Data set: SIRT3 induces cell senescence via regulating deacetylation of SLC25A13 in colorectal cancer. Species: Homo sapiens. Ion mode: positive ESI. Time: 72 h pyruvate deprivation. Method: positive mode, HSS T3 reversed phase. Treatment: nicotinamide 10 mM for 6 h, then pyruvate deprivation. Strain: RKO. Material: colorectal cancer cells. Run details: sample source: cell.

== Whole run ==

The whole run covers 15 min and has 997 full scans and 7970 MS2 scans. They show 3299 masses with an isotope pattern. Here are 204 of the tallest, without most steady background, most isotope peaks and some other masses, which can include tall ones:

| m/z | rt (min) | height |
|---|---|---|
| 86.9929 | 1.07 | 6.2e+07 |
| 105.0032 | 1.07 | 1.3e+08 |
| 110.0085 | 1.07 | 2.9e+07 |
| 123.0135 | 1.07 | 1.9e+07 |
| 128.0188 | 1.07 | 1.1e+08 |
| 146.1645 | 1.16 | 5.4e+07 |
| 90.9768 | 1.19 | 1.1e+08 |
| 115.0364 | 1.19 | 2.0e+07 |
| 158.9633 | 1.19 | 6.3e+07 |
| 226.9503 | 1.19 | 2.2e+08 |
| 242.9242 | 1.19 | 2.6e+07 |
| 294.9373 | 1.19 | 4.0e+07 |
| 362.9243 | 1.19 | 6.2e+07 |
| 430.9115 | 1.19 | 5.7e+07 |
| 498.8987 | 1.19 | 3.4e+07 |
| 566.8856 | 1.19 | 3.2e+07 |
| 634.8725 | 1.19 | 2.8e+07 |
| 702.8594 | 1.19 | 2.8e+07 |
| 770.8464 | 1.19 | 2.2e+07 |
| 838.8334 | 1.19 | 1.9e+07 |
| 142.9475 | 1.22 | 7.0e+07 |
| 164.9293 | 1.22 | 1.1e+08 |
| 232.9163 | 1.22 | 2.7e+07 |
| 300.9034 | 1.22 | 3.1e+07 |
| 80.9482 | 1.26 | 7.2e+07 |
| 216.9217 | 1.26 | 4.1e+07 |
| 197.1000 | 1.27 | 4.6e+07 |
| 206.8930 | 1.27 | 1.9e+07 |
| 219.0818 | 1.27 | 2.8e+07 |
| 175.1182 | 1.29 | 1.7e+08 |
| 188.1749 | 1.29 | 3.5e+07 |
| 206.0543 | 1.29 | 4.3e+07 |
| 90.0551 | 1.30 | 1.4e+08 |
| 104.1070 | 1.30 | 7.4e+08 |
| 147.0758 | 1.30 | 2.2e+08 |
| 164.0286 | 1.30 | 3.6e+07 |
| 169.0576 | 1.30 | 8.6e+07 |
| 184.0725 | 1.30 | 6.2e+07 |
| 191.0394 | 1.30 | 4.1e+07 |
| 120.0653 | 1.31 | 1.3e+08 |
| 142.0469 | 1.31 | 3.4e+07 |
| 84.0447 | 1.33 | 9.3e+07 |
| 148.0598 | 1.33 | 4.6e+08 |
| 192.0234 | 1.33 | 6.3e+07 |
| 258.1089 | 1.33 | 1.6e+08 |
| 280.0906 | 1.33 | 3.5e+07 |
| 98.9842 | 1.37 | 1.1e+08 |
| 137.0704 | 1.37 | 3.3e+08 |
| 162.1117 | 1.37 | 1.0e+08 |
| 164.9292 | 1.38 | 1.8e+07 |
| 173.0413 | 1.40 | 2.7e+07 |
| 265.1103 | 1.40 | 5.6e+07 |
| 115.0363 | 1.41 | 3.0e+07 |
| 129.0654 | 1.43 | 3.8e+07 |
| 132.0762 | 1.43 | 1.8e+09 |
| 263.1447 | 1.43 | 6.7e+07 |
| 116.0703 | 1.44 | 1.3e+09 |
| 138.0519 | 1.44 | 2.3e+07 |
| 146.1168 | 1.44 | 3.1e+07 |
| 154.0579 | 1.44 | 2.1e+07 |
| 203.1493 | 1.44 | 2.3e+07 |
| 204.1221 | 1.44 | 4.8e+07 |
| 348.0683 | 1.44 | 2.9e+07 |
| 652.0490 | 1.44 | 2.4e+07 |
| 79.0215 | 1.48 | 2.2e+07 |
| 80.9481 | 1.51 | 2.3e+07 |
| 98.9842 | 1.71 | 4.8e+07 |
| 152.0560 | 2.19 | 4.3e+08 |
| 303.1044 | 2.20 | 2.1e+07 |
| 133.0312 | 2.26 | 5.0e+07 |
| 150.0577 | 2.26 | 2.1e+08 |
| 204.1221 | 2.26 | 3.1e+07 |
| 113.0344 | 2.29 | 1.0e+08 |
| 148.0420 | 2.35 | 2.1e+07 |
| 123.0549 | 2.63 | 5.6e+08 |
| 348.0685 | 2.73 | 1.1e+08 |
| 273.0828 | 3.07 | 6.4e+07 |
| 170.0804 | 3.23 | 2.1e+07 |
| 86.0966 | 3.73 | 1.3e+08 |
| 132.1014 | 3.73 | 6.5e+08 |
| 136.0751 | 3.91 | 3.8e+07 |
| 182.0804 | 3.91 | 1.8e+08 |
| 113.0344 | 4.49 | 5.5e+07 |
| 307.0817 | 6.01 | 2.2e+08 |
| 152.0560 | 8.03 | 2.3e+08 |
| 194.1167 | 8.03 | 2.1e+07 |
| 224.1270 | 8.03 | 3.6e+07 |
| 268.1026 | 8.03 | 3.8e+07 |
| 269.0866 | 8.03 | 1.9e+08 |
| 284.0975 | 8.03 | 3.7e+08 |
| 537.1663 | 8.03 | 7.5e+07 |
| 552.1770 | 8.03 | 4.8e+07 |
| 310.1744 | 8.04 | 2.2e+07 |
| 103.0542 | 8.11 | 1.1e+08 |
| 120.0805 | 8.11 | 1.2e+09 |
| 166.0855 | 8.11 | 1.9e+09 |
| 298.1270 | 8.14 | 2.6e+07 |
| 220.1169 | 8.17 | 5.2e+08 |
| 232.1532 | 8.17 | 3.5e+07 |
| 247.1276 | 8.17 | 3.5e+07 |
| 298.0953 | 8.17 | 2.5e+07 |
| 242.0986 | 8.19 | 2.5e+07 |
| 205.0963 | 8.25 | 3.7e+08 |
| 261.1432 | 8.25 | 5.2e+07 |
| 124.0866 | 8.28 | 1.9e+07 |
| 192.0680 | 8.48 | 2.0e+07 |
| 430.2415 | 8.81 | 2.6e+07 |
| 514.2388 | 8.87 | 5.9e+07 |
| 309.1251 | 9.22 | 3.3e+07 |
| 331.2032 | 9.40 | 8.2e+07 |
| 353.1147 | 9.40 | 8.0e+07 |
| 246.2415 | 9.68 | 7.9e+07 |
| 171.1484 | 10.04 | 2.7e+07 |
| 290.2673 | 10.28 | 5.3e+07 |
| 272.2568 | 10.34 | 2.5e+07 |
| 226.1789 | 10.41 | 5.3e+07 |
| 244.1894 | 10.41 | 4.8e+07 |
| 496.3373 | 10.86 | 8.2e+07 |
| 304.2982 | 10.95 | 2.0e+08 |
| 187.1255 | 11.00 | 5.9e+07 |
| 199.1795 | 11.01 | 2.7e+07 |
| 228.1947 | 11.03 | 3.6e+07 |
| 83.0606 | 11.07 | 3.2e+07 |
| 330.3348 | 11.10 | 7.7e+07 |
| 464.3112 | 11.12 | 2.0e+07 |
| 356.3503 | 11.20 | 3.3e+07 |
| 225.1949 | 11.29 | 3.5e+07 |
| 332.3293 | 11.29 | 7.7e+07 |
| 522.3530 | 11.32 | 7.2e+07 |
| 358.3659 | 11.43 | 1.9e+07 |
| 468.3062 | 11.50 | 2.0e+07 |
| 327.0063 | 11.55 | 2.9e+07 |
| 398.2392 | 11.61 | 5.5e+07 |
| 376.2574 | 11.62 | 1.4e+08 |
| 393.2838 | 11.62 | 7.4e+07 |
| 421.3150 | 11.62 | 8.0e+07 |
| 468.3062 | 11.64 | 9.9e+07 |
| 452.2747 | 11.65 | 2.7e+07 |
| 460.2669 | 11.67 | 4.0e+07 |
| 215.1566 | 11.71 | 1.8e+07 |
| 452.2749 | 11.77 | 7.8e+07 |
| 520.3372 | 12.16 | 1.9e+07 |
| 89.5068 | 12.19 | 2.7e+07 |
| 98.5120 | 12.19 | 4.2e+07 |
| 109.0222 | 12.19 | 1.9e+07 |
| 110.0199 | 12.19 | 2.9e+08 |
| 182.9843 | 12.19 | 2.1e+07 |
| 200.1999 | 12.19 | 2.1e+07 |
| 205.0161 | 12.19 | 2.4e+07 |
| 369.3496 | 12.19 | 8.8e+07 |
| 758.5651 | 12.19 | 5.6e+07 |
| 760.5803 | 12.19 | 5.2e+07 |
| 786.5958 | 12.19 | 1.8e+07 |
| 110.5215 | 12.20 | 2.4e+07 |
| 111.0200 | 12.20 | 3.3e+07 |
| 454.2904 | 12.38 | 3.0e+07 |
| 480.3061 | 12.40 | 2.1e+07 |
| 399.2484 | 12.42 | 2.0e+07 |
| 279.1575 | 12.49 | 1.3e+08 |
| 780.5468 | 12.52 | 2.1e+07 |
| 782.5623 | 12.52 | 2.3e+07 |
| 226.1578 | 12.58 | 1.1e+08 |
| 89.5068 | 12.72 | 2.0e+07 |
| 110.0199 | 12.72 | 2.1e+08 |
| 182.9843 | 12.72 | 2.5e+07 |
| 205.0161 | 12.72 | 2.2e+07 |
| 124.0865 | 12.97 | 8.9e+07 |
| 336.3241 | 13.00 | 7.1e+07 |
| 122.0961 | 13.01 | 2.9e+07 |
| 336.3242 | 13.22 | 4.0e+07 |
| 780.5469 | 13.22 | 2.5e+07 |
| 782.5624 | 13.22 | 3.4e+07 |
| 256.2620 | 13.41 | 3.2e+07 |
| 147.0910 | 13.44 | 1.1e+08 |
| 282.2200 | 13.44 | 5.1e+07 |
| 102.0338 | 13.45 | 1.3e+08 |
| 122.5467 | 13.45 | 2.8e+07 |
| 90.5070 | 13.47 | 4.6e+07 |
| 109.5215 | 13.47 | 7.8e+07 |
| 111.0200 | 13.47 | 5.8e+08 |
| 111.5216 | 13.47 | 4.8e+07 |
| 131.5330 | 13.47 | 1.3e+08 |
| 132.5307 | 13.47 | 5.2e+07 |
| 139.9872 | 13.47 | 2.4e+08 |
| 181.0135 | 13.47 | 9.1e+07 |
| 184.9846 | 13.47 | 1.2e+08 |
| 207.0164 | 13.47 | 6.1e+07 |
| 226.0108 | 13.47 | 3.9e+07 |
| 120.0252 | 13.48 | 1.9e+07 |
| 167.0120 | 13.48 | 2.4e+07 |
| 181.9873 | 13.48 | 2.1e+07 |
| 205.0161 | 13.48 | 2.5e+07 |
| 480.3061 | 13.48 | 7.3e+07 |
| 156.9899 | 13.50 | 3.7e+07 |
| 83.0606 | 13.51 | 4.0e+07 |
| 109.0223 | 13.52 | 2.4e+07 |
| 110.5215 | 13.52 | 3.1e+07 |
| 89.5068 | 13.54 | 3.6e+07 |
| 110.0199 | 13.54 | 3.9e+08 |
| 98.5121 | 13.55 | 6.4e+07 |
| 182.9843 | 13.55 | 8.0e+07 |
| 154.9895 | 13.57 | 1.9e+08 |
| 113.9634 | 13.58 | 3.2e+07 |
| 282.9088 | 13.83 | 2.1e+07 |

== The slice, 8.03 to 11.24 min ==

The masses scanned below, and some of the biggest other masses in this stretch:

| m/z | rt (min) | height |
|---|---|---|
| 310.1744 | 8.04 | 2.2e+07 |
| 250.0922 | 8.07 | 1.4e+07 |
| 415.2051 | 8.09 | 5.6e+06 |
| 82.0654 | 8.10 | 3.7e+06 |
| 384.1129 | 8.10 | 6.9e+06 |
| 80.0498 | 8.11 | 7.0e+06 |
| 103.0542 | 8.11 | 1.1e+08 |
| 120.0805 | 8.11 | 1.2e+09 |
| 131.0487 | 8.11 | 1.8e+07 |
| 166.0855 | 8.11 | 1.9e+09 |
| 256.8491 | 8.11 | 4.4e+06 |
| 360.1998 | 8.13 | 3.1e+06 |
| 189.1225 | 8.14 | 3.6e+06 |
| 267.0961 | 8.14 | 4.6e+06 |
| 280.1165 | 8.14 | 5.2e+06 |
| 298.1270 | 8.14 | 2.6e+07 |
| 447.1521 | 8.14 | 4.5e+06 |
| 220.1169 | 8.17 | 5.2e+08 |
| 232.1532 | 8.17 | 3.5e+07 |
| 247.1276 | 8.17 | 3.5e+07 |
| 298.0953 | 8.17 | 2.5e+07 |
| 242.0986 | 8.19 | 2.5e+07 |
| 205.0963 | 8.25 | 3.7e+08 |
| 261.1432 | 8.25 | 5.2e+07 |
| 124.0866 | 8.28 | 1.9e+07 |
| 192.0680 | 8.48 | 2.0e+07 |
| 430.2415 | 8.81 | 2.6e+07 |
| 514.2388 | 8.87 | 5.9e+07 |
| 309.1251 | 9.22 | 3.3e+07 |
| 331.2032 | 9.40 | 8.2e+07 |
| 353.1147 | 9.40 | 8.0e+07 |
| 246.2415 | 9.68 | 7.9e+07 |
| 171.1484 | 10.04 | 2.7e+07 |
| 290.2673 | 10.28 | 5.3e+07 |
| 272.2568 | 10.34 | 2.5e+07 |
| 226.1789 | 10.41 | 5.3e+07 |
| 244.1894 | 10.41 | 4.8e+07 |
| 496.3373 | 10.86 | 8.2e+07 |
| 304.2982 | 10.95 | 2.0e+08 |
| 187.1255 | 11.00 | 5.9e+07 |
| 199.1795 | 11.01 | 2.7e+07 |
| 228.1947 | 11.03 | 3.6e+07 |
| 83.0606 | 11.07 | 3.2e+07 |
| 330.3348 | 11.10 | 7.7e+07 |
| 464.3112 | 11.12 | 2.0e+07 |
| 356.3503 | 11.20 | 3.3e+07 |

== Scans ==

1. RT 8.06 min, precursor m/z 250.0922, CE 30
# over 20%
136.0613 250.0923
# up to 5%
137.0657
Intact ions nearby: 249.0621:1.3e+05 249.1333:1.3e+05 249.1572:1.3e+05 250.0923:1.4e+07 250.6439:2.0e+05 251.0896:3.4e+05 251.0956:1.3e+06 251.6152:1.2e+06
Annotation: Ion formula C10H12N5O3+; adduct and structure open.
Annotated peaks: 136.0613 = C5H6N5+ | 250.0923 = C10H12N5O3+ precursor

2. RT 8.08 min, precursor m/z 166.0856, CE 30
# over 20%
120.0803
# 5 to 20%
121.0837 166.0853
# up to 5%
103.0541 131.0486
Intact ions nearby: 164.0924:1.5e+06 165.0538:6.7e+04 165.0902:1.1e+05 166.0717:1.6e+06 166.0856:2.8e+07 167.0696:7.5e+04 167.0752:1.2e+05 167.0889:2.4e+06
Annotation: C9H11NO2, seen as [M+H]+. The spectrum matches Phenylalanine, NC(Cc1ccccc1)C(=O)O (MSI level 2).
Annotated peaks: 103.0541 = C8H7+ (CH5NO2 lost) | 120.0803 = C8H10N+ (CH2O2 lost) | 131.0486 = C9H7O+ (H2O + NH3 lost) | 166.0853 = C9H12NO2+ precursor

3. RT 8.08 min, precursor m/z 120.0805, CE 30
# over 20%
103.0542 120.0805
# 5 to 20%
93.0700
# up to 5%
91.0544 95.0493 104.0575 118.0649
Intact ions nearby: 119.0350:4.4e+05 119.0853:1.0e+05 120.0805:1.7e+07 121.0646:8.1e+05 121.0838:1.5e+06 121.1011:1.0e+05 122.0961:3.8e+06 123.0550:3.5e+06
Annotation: Comes out with scan 2, which has this ion among its fragments, so it may be a piece formed before the scan. Going by this scan only: Ion formula C8H10N+; adduct and structure open. May be an in-source fragment.
Annotated peaks: 91.0544 = C7H7+ (CH3N lost) | 93.0700 = C7H9+ (HCN lost) | 103.0542 = C8H7+ (NH3 lost) | 120.0805 = C8H10N+ precursor

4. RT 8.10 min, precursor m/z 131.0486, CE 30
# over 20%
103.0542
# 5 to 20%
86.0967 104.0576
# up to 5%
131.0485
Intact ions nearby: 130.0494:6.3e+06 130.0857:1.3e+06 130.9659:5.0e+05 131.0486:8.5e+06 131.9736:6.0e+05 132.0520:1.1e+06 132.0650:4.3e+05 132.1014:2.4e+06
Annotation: Ion formula C9H7O+; adduct and structure open.
Annotated peaks: 103.0542 = C8H7+ (CO lost) | 131.0485 = C9H7O+ precursor

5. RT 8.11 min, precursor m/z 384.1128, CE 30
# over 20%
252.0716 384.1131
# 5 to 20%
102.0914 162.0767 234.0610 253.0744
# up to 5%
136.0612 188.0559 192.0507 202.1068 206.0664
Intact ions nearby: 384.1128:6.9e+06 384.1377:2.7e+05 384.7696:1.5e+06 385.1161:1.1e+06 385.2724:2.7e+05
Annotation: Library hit: S-N6-succinyladenosine; C14H17N5O8; [M+H]+; O=C(O)CC(Nc1ncnc2c1ncn2C1OC(CO)C(O)C1O)C(=O)O. Stereochemistry is not determined. Belongs to Nucleosides, nucleotides, and analogues > Purine nucleosides.

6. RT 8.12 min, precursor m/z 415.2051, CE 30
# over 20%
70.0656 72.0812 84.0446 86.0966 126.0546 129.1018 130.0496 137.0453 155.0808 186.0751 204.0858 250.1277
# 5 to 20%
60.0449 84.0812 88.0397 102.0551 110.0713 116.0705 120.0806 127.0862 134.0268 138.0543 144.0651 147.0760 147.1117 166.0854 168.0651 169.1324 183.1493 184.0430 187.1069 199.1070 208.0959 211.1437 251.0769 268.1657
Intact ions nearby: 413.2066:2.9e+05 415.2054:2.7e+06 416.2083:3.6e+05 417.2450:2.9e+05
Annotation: Ion formula probably C19H31N2O8+. This spectrum alone may not be enough to confirm it.
Annotated peaks: 60.0449 = C2H6NO+ | 70.0656 = C4H8N+ | 72.0812 = C4H10N+ | 84.0446 = C4H6NO+ | 84.0812 = C5H10N+ | 86.0966 = C5H12N+ | 88.0397 = C3H6NO2+ | 102.0551 = C4H8NO2+ | 116.0705 = C5H10NO2+ | 120.0806 = C8H10N+ | 126.0546 = C6H8NO2+ | 127.0862 = C6H11N2O+ | 129.1018 = C6H13N2O+ | 130.0496 = C5H8NO3+ | 137.0453 = C4H9O5+ | 138.0543 = C7H8NO2+ | 144.0651 = C6H10NO3+ | 147.0760 = C5H11N2O3+ | 147.1117 = C6H15N2O2+ | 155.0808 = C7H11N2O2+ | 166.0854 = C9H12NO2+ | 168.0651 = C8H10NO3+ | 183.1493 = C10H19N2O+ | 186.0751 = C8H12NO4+ | 187.1069 = C8H15N2O3+ | 199.1070 = C9H15N2O3+ | 204.0858 = C8H14NO5+ | 208.0959 = C11H14NO3+ | 211.1437 = C11H19N2O2+ | 250.1277 = C10H20NO6+ | 251.0769 = C9H15O8+

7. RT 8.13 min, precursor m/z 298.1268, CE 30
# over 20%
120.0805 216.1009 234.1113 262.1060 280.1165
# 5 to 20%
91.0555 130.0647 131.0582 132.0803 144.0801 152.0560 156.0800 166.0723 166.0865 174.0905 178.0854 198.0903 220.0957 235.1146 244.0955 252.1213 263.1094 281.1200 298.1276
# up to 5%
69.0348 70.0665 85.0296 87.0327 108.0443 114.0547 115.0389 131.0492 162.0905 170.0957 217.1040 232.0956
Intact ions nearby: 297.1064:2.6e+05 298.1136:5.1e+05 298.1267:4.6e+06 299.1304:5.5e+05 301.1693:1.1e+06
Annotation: C14H20NO6+; most likely C14H19NO6 as [M+H]+. No structure assigned.

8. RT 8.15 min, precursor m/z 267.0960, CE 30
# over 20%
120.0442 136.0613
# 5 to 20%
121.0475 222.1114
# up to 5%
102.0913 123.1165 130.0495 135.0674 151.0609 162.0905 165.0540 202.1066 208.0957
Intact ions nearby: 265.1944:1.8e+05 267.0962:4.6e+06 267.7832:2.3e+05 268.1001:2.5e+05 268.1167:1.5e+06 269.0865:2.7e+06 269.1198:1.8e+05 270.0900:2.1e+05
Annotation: [M+H]+ of C12H14N2O5, probably Aminobenzoyl-glutamate, Nc1ccc(C(=O)NC(CCC(=O)O)C(=O)O)cc1.
Annotated peaks: 120.0442 = C7H6NO+ (*C(=O)c1ccc(N)cc1) | 136.0613 = C4H10NO4+ | 162.0905 = C10H12NO+ | 208.0957 = C11H14NO3+ (CHNO2 lost)
Ranked candidates for C12H14N2O5 [M+H]+: 77% Aminobenzoyl-glutamate, Nc1ccc(C(=O)NC(CCC(=O)O)C(=O)O)cc1 | 23% not listed

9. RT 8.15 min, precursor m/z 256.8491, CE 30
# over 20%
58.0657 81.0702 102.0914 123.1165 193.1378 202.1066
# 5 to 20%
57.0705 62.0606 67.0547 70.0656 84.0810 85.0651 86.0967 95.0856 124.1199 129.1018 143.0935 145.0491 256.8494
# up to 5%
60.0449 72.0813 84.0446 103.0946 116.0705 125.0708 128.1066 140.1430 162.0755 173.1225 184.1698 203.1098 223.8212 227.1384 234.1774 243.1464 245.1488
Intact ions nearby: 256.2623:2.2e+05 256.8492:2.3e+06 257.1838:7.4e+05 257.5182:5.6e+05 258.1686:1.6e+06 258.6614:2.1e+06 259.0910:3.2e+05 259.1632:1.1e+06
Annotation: Formula: undetermined. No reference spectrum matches.

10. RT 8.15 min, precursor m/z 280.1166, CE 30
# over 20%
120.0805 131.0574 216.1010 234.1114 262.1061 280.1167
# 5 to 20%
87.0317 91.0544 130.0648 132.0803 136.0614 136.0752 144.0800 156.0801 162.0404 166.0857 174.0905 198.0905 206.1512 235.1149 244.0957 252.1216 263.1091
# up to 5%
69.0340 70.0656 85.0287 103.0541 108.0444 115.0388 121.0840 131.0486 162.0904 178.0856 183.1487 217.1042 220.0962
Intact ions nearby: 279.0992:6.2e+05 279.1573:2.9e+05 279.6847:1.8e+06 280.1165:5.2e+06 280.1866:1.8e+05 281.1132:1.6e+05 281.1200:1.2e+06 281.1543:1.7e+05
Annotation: Comes out with scan 7, and together they fit one molecule, C14H19NO6, as [M+H]+ there and [M+H-H2O]+ here. So this ion is probably C14H18NO5+.
Annotated peaks: 85.0287 = C4H5O2+ | 91.0544 = C7H7+ | 120.0805 = C8H10N+ | 130.0648 = C9H8N+ | 131.0486 = C9H7O+ | 132.0803 = C9H10N+ | 136.0752 = C8H10NO+ | 144.0800 = C10H10N+ | 156.0801 = C11H10N+ | 162.0404 = C5H8NO5+ | 166.0857 = C9H12NO2+ | 174.0905 = C11H12NO+ | 178.0856 = C10H12NO2+ | 198.0905 = C13H12NO+ | 216.1010 = C13H14NO2+ (CH2O2 + H2O lost) | 220.0962 = C12H14NO3+ (C2H4O2 lost) | 234.1114 = C13H16NO3+ (CH2O2 lost) | 244.0957 = C14H14NO3+ (2 H2O lost) | 280.1167 = C14H18NO5+ precursor

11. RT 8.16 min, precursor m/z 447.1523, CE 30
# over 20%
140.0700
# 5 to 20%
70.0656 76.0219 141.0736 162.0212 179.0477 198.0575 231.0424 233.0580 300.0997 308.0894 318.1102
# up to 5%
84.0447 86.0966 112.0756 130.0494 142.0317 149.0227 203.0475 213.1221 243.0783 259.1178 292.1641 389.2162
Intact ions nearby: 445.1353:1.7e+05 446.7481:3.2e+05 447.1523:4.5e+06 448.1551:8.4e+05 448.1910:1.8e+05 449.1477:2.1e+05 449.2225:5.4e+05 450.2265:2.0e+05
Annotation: C17H27N4O8S+; most likely C17H26N4O8S as [M+H]+. No structure assigned. Likely class: Carboxylic acids and derivatives.
Annotated peaks: 70.0656 = C4H8N+ | 76.0219 = C2H6NS+ | 140.0700 = C7H10NO2+ | 162.0212 = C5H8NO3S+ | 198.0575 = C9H12NO2S+

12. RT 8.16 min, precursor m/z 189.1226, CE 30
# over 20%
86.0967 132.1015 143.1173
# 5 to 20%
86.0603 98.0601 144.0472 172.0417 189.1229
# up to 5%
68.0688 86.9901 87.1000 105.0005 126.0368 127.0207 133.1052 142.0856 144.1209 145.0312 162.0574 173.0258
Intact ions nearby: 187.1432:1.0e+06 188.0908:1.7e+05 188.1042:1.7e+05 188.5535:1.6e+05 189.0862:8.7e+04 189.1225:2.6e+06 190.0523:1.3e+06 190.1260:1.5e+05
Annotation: Ion formula C8H17N2O3+; adduct and structure open. Likely class: Carboxylic acids and derivatives.
Annotated peaks: 86.0603 = C4H8NO+ | 86.0967 = C5H12N+ | 98.0601 = C5H8NO+ (C3H9NO2 lost) | 132.1015 = C6H14NO2+ (C2H3NO lost) | 142.0856 = C7H12NO2+ (CH5NO lost) | 143.1173 = C7H15N2O+ (CH2O2 lost) | 189.1229 = C8H17N2O3+ precursor

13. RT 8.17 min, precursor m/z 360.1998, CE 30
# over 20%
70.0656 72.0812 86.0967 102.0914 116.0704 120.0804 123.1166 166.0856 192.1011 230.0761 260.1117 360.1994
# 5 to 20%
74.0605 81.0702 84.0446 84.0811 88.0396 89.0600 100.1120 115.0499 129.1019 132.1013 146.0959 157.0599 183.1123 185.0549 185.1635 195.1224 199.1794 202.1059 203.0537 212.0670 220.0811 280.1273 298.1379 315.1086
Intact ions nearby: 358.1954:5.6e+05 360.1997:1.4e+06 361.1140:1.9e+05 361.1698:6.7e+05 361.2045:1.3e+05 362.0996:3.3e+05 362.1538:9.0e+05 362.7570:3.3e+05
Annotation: Ion formula probably C17H30NO7+.
Annotated peaks: 70.0656 = C4H8N+ | 72.0812 = C4H10N+ | 74.0605 = C3H8NO+ | 81.0702 = C6H9+ | 84.0446 = C4H6NO+ | 84.0811 = C5H10N+ | 86.0967 = C5H12N+ | 88.0396 = C3H6NO2+ | 89.0600 = C4H9O2+ | 100.1120 = C6H14N+ | 102.0914 = C5H12NO+ | 116.0704 = C5H10NO2+ | 120.0804 = C8H10N+ | 123.1166 = C9H15+ | 132.1013 = C6H14NO2+ | 146.0959 = C10H12N+ | 166.0856 = C9H12NO2+ | 192.1011 = C11H14NO2+ | 195.1224 = C8H19O5+ | 220.0811 = C8H14NO6+ | 260.1117 = C11H18NO6+ | 360.1994 = C17H30NO7+ precursor

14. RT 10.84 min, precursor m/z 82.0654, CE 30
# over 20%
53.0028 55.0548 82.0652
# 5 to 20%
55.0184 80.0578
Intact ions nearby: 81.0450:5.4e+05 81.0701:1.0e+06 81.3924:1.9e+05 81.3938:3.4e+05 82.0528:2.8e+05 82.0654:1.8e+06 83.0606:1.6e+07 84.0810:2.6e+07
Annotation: Ion formula probably C5H8N+.

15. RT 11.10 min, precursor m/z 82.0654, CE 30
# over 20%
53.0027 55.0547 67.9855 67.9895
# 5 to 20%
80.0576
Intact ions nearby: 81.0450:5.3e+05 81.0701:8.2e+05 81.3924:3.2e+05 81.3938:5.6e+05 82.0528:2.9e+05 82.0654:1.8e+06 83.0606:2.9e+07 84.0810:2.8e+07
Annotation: Precursor loses HCN to 55.0547. Fragments with one fitting formula: 55.0547 C4H7+. Formula: undetermined. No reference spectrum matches. The spectrum may be mixed.

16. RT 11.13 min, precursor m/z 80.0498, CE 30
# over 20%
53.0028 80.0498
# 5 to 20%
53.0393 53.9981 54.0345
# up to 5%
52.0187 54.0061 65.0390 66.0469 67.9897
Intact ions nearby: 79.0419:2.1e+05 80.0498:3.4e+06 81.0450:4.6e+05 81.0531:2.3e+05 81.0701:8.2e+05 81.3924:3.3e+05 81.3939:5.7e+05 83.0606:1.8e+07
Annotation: Precursor loses HCN to 53.0393. Fragments with one fitting formula: 65.0390 C5H5+. Formula: undetermined. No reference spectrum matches.

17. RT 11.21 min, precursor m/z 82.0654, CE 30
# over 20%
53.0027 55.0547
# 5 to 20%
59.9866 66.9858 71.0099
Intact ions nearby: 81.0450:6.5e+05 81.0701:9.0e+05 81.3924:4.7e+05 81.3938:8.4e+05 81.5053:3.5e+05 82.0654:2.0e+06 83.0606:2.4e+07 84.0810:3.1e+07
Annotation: Precursor loses HCN to 55.0547. Fragments with one fitting formula: 55.0547 C4H7+. Formula: undetermined. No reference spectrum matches. The spectrum may be mixed.

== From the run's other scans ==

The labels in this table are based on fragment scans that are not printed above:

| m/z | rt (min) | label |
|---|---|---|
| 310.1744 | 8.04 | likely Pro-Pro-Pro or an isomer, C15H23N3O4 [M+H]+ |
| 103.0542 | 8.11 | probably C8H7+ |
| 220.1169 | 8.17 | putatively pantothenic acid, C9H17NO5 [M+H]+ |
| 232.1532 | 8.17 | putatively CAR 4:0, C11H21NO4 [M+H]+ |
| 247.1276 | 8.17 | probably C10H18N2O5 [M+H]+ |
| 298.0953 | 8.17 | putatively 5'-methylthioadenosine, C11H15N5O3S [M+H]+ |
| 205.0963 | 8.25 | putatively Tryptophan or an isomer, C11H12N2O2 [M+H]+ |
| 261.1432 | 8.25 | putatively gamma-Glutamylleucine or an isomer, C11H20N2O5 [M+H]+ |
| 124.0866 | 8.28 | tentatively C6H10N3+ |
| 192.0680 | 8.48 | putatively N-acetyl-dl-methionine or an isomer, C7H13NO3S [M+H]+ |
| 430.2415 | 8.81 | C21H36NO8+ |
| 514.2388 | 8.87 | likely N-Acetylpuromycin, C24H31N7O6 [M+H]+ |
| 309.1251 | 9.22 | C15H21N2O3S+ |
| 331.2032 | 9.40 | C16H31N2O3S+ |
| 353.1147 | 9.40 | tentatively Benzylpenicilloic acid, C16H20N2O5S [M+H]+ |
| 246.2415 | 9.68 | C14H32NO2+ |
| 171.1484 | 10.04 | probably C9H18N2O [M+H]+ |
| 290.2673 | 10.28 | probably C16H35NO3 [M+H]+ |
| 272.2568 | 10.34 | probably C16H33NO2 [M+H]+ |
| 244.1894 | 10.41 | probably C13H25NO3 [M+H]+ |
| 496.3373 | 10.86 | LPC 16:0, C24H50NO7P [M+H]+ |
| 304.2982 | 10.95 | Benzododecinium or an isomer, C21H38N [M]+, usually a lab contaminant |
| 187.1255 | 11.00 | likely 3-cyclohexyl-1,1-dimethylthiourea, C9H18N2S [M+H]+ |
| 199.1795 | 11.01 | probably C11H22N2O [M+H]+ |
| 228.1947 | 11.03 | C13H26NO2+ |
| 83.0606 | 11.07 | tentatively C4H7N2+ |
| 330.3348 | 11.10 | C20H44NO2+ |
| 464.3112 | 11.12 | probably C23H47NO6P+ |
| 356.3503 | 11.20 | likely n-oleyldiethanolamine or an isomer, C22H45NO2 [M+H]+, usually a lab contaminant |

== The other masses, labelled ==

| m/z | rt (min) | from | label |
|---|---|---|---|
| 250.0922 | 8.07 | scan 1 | C10H12N5O3+ |
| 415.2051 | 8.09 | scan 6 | tentatively C19H31N2O8+ |
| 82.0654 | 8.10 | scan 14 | tentatively C5H8N+ |
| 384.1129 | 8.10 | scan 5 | putatively S-N6-succinyladenosine, C14H17N5O8 [M+H]+ |
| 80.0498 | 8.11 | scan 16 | unlabelled |
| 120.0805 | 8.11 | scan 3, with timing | C8H10N+, probably an in-source fragment of the molecule that gives 166.0855 (putatively Phenylalanine) |
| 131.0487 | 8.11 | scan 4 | C9H7O+ |
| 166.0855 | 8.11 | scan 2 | putatively Phenylalanine, C9H11NO2 [M+H]+ |
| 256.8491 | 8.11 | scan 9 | unlabelled |
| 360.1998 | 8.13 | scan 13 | tentatively C17H30NO7+ |
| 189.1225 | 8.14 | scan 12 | C8H17N2O3+ |
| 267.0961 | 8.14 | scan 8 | likely Aminobenzoyl-glutamate, C12H14N2O5 [M+H]+ |
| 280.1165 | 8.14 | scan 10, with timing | probably [M+H-H2O]+ of the molecule that gives 298.1270 (C14H19NO6) |
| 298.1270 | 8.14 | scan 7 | probably C14H19NO6 [M+H]+ |
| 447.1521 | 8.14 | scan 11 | probably C17H26N4O8S [M+H]+ |
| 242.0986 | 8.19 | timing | probably [M+Na]+ of the molecule that gives 220.1169 (putatively pantothenic acid) |
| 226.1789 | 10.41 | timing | probably [M+H-H2O]+ of the molecule that gives 244.1894 (C13H25NO3) |

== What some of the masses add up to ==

- At 8.11 min, 2 masses probably come from one molecule, putatively Phenylalanine (C9H11NO2): 166.0855 [M+H]+ and 120.0805 fragment.
- At 8.14 min, 2 masses probably come from one molecule, C14H19NO6: 298.1270 [M+H]+ and 280.1165 [M+H-H2O]+.
- At 8.17 min, 2 masses probably come from one molecule, putatively pantothenic acid (C9H17NO5): 220.1169 [M+H]+ and 242.0986 [M+Na]+.
- At 10.41 min, 2 masses probably come from one molecule, C13H25NO3: 244.1894 [M+H]+ and 226.1789 [M+H-H2O]+.